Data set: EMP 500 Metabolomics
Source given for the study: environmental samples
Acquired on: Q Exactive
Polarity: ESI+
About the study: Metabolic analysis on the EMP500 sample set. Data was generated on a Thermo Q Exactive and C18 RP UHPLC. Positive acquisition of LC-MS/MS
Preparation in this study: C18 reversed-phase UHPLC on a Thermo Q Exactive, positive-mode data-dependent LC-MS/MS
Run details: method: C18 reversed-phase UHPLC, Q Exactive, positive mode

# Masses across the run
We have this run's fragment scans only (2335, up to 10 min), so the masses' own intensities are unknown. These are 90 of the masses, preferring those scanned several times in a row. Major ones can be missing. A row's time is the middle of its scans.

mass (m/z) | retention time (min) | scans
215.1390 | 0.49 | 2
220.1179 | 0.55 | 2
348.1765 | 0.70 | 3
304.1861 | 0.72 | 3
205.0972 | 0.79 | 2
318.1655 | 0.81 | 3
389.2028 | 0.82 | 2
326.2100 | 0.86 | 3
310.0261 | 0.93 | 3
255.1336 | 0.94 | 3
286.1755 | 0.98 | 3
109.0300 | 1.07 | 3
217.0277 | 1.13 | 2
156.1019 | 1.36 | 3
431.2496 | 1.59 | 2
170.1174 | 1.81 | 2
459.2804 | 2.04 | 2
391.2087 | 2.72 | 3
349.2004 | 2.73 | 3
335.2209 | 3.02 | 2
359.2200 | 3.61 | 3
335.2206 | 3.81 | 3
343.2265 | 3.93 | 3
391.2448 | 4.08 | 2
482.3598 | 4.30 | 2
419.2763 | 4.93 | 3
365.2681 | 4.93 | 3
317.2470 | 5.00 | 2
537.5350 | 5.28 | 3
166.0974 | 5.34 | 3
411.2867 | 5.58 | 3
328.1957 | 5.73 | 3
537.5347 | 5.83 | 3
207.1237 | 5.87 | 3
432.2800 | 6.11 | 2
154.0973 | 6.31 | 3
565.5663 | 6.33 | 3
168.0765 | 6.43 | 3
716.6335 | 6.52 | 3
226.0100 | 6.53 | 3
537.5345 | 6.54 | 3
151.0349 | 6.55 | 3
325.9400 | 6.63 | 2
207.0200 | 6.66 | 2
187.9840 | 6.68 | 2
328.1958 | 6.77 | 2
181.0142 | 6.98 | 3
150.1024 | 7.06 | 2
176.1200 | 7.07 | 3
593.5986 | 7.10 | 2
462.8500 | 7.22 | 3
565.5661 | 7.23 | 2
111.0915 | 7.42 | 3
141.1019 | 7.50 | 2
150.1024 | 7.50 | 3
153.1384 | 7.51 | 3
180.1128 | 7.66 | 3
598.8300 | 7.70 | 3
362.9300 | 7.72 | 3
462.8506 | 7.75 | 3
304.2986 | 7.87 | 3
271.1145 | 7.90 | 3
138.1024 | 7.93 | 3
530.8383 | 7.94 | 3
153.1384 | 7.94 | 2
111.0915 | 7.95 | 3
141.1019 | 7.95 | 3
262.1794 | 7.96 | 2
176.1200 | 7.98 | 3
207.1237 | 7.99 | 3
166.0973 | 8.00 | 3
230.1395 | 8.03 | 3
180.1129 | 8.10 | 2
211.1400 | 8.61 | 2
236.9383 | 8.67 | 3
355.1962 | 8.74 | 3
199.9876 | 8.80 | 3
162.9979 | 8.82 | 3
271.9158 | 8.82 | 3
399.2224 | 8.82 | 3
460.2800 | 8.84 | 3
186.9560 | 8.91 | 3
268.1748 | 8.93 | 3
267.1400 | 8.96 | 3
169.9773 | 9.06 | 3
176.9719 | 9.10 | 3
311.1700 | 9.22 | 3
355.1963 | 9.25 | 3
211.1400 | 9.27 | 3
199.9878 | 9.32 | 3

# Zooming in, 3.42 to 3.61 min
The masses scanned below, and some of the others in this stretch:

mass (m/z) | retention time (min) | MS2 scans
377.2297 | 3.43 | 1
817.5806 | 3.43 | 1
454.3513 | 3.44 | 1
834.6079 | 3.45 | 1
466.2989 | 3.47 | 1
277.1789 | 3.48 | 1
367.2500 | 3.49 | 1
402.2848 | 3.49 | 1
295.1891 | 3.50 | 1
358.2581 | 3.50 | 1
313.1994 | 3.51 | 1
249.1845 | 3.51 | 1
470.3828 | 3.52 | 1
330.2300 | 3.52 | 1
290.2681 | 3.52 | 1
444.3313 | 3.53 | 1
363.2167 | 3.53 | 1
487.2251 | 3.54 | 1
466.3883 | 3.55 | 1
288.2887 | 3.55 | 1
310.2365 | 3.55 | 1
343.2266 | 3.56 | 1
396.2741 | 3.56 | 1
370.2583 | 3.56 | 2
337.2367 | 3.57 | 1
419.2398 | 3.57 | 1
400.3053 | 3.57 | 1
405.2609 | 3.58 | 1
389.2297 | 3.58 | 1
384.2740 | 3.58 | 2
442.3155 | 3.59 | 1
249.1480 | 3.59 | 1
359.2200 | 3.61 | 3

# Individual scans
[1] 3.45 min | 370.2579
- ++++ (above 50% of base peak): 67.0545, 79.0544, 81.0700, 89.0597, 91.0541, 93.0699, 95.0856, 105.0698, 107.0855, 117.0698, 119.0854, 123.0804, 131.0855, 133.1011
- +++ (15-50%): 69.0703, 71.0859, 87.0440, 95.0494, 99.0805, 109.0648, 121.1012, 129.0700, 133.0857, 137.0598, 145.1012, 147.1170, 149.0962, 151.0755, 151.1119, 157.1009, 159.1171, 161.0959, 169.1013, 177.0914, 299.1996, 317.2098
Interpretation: Peaks explained: 105.0698 C8H9+, 93.0699 C7H9+, 81.0700 C6H9+. The ion is C20H36NO5+.

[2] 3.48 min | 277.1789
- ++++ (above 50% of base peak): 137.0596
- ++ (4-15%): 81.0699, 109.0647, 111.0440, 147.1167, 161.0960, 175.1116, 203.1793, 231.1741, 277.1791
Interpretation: The ion is C17H25O3+.

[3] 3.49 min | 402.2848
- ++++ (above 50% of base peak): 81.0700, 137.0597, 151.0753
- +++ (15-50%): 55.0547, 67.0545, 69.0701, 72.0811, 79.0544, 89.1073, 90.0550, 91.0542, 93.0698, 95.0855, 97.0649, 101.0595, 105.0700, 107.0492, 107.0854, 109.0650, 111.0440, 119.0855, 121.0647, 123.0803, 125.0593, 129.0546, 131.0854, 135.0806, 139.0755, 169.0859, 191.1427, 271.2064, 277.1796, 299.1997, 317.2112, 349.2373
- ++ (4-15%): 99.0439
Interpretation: Fragments: 151.0753 C9H11O2+, 137.0597 C8H9O2+, 95.0855 C7H11+, 81.0700 C6H9+. Ion C21H40NO6+, likely [M+NH4]+ of C21H36O6; structure open. Class: Fatty Acyls.

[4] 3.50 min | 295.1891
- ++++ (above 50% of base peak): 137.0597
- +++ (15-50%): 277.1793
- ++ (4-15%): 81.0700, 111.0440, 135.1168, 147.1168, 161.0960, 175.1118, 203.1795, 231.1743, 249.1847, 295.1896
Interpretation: Peaks explained: 277.1793 C17H25O3+, 137.0597 C8H9O2+, 111.0440 C6H7O2+. The ion is C17H27O4+.

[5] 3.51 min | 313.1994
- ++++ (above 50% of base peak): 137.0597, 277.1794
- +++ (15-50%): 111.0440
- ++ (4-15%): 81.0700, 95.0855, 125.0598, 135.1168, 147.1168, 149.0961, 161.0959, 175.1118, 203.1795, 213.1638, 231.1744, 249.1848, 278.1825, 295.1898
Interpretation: Fragment formulas: 277.1794 C17H25O3+, 137.0597 C8H9O2+, 111.0440 C6H7O2+. Ion C17H29O5+, likely [M+H]+ of C17H28O5; structure open.
Chance of each structure for C17H28O5 [M+H]+: 11-(2-hydroxy-3,4-dimethyl-5-oxofuran-2-yl)undecanoic acid, CC1=C(C)C(O)(CCCCCCCCCCC(=O)O)OC1=O, p=0.46; none of these, p=0.54

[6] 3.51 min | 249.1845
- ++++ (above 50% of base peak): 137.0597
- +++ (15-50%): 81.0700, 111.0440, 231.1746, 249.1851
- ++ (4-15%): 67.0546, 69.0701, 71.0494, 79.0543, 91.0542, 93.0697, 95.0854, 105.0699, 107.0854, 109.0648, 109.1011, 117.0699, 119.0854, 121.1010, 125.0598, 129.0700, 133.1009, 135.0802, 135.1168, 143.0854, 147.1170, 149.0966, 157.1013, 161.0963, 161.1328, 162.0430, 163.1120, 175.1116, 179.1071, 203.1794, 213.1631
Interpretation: Assigned ions: 231.1746 C16H23O+, 137.0597 C8H9O2+, 111.0440 C6H7O2+, 81.0700 C6H9+. The ion is C16H25O2+.

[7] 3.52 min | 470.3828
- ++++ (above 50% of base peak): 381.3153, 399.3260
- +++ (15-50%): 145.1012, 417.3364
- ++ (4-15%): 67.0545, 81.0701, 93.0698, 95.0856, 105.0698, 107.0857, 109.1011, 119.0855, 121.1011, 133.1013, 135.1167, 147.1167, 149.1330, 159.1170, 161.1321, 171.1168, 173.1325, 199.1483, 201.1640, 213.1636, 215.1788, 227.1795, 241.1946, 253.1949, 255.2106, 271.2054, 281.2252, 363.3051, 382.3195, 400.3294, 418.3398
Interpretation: Assigned product ions: 417.3364 C27H45O3+, 399.3260 C27H43O2+, 381.3153 C27H41O+. Ion C27H52NO5+, likely [M+NH4]+ of C27H48O5; structure open. Class: Steroids and steroid derivatives.
Chance of each structure for C27H48O5 [M+NH4]+: 5beta-Bufol, CC(CCCC(C)(O)CO)C1CCC2C3C(O)CC4CC(O)CCC4(C)C3CC(O)C12C, p=0.14; 5b-Cholestane-3a,7a,12a,24,25-pentol, CC(CCC(O)C(C)(C)O)C1CCC2C3C(O)CC4CC(O)CCC4(C)C3CC(O)C12C, p=0.08; 5b-Cholestane-3a,7a,12a,23R,25-pentol, CC(CC(O)CC(C)(C)O)C1CCC2C3C(O)CC4CC(O)CCC4(C)C3CC(O)C12C, p=0.05; 5beta-cholestane-3alpha,7alpha,12alpha,24,26-pentol, CC(CO)C(O)CCC(C)C1CCC2C3C(O)CC4CC(O)CCC4(C)C3CC(O)C12C, p=0.04; none of these, p=0.69

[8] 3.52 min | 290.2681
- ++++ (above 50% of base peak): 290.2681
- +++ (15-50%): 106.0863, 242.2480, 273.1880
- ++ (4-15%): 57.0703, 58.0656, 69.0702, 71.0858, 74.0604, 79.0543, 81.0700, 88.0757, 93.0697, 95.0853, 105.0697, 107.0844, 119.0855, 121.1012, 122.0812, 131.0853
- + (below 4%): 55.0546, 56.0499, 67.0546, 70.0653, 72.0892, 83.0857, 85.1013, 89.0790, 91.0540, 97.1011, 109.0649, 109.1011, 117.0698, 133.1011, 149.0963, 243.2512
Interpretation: Fragments: 242.2480 C15H32NO+, 122.0812 C4H12NO3+, 106.0863 C4H12NO2+, 88.0757 C4H10NO+, 71.0858 C5H11+, 57.0703 C4H9+. Ion formula probably C16H36NO3+.
Chance of each structure for C16H32O3 [M+NH4]+: 16-hydroxypalmitic acid, O=C(O)CCCCCCCCCCCCCCCO, p=0.10; hydroxyhexadecanoate, CCCCCCCCCCCCCCC(O)C(=O)O, p=0.04; none of these, p=0.86

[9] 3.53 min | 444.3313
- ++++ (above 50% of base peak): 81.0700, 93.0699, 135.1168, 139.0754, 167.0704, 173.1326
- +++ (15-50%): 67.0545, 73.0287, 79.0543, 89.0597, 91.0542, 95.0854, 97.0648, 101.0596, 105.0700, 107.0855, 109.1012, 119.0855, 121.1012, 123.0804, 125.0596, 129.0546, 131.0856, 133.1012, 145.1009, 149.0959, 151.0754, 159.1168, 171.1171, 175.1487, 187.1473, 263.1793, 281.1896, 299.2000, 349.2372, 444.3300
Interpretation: Formula candidates: C24H46NO6+ 0.84. Assuming C24H46NO6+: fragments: 139.0754 C8H11O2+, 135.1168 C10H15+. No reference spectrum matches.

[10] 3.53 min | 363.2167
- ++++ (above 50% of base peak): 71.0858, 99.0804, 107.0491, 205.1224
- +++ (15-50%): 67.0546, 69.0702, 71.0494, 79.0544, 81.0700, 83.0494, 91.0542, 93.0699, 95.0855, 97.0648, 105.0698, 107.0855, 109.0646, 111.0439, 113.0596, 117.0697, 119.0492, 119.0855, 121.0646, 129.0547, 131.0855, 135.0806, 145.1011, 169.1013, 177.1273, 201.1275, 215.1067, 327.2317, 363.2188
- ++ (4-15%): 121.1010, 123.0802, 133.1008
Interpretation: Assigned ions: 205.1224 C13H17O2+, 107.0491 C7H7O+, 99.0804 C6H11O+, 71.0858 C5H11+. The ion is C21H31O5+.

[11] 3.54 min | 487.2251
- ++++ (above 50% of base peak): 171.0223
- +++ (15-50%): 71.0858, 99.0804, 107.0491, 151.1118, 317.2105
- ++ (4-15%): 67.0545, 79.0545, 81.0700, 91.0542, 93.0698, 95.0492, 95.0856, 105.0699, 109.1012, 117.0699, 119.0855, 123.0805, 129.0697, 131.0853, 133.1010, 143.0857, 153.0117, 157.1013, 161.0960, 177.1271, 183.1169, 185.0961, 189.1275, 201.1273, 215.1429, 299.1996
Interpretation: Formula candidates: C34H31O3+ 0.59; C26H35N2O5S+ 0.30. The first would be C34H30O3 as [M+H]+. Assuming C34H31O3+: assigned product ions: 151.1118 C10H15O+, 107.0491 C7H7O+, 99.0804 C6H11O+, 71.0858 C5H11+. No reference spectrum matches.

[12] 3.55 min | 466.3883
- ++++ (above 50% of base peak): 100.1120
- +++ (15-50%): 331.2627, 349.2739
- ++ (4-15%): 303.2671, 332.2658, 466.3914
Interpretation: By mass alone: 100.1120 C6H14N+. Formula candidates: C28H52NO4+ 0.29. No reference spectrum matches.

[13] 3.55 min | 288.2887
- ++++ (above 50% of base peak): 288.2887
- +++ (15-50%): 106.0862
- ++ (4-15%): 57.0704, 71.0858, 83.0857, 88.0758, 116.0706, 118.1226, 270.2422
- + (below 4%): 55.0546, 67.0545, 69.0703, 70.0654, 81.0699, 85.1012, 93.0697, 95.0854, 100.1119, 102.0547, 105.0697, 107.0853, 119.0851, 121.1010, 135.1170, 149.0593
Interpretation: Ion formula probably C17H38NO2+.

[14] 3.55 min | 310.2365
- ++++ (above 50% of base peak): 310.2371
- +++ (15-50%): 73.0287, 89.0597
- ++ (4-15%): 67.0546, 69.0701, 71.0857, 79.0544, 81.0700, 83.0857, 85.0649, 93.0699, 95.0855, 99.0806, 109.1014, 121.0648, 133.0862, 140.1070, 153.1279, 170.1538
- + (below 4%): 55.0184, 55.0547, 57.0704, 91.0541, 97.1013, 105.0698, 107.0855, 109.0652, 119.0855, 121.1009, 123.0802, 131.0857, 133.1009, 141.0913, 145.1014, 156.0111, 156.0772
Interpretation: Assigned product ions: 93.0699 C7H9+, 73.0287 C3H5O2+, 69.0701 C5H9+. Ion formula probably C18H32NO3+.

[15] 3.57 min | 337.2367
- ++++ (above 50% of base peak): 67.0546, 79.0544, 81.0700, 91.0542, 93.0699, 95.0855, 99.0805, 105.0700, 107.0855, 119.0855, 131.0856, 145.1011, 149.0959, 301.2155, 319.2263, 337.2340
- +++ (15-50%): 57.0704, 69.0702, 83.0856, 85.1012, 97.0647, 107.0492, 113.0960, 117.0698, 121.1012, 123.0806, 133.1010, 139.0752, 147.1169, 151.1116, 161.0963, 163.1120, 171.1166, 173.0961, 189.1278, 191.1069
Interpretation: Assigned product ions: 319.2263 C20H31O3+, 301.2155 C20H29O2+, 131.0856 C10H11+, 95.0855 C7H11+, 81.0700 C6H9+, 67.0546 C5H7+. Tentative: alprostadil (C20H34O5, [M+H-H2O]+), CCCCCC(O)C=CC1C(O)CC(=O)C1CCCCCCC(=O)O, or a close isomer. Compound class: Fatty Acyls.

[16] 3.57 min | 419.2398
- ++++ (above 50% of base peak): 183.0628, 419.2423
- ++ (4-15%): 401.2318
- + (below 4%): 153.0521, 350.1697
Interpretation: Assigned ions: 401.2318 C22H34NaO5+, 183.0628 C7H12NaO4+, 153.0521 C6H10NaO3+. Ion C22H36NaO6+, likely [M+Na]+ of C22H36O6; structure open.

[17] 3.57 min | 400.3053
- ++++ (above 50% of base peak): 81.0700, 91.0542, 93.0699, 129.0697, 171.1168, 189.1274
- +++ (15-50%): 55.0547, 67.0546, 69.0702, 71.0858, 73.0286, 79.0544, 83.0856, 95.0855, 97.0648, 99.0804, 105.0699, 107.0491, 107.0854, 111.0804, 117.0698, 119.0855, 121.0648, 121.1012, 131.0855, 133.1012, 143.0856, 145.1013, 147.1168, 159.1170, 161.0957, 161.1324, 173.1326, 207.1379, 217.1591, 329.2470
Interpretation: Fragment formulas: 171.1168 C13H15+, 129.0697 C10H9+, 93.0699 C7H9+, 91.0542 C7H7+. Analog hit: Limaprost | CCCCC(C)CC(O)C=CC1C(O)CC(=O)C1CCCCC=CC(=O)O | [M+NH4]+ | delta +2.0157 | +H2. Formula C22H38O5, [M+NH4]+. Treat the relationship as a lead only.

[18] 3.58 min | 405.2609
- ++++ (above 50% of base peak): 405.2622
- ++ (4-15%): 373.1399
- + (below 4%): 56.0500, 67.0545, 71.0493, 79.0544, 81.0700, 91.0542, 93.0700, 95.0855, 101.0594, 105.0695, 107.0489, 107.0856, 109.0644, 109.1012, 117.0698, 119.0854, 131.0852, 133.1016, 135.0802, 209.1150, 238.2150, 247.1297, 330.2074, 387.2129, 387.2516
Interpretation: Appears at about the same time as scan 17, and together they fit one molecule, C22H38O5, as [M+NH4]+ there and [M+Na]+ here. So this ion is probably C22H38NaO5+.

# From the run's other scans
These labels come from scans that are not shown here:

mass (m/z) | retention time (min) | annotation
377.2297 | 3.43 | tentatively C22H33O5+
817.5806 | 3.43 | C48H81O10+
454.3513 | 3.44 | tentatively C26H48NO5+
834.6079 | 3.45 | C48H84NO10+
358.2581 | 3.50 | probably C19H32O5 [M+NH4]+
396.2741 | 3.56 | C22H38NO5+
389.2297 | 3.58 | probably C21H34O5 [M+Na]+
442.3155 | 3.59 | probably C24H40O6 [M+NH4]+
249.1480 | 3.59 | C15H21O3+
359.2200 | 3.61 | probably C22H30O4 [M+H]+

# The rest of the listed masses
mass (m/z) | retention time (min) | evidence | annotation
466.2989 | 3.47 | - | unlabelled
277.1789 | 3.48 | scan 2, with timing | probably [M+H-2H2O]+ of the molecule that gives 313.1994 (C17H28O5)
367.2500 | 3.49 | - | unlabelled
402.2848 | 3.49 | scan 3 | probably C21H36O6 [M+NH4]+
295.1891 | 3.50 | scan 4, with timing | probably [M+H-H2O]+ of the molecule that gives 313.1994 (C17H28O5)
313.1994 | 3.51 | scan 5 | probably C17H28O5 [M+H]+
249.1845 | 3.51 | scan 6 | C16H25O2+
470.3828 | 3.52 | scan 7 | probably C27H48O5 [M+NH4]+
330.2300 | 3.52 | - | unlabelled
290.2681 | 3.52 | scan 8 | tentatively C16H36NO3+
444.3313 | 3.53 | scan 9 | unlabelled
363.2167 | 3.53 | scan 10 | C21H31O5+
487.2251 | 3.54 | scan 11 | unlabelled
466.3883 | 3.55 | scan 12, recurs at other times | unlabelled (perhaps background, or a peak's tail)
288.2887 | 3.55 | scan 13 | tentatively C17H38NO2+
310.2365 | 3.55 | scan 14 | tentatively C18H32NO3+
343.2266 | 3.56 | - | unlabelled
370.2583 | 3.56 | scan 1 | C20H36NO5+
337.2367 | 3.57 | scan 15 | tentatively alprostadil or an isomer, C20H34O5 [M+H-H2O]+
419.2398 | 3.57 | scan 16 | probably C22H36O6 [M+Na]+
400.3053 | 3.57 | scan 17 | probably C22H38O5 [M+NH4]+
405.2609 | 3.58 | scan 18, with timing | probably [M+Na]+ of the molecule that gives 400.3053 (C22H38O5)
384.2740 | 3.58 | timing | probably [M+NH4]+ of the molecule that gives 389.2297 (C21H34O5)

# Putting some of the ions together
- At 3.51 min, 3 masses probably come from one molecule, C17H28O5: 313.1994 [M+H]+, 295.1891 [M+H-H2O]+ and 277.1789 [M+H-2H2O]+.
- At 3.57 min, 2 masses probably come from one molecule, C22H38O5: 400.3053 [M+NH4]+ and 405.2609 [M+Na]+.
- At 3.58 min, 2 masses probably come from one molecule, C21H34O5: 389.2297 [M+Na]+ and 384.2740 [M+NH4]+.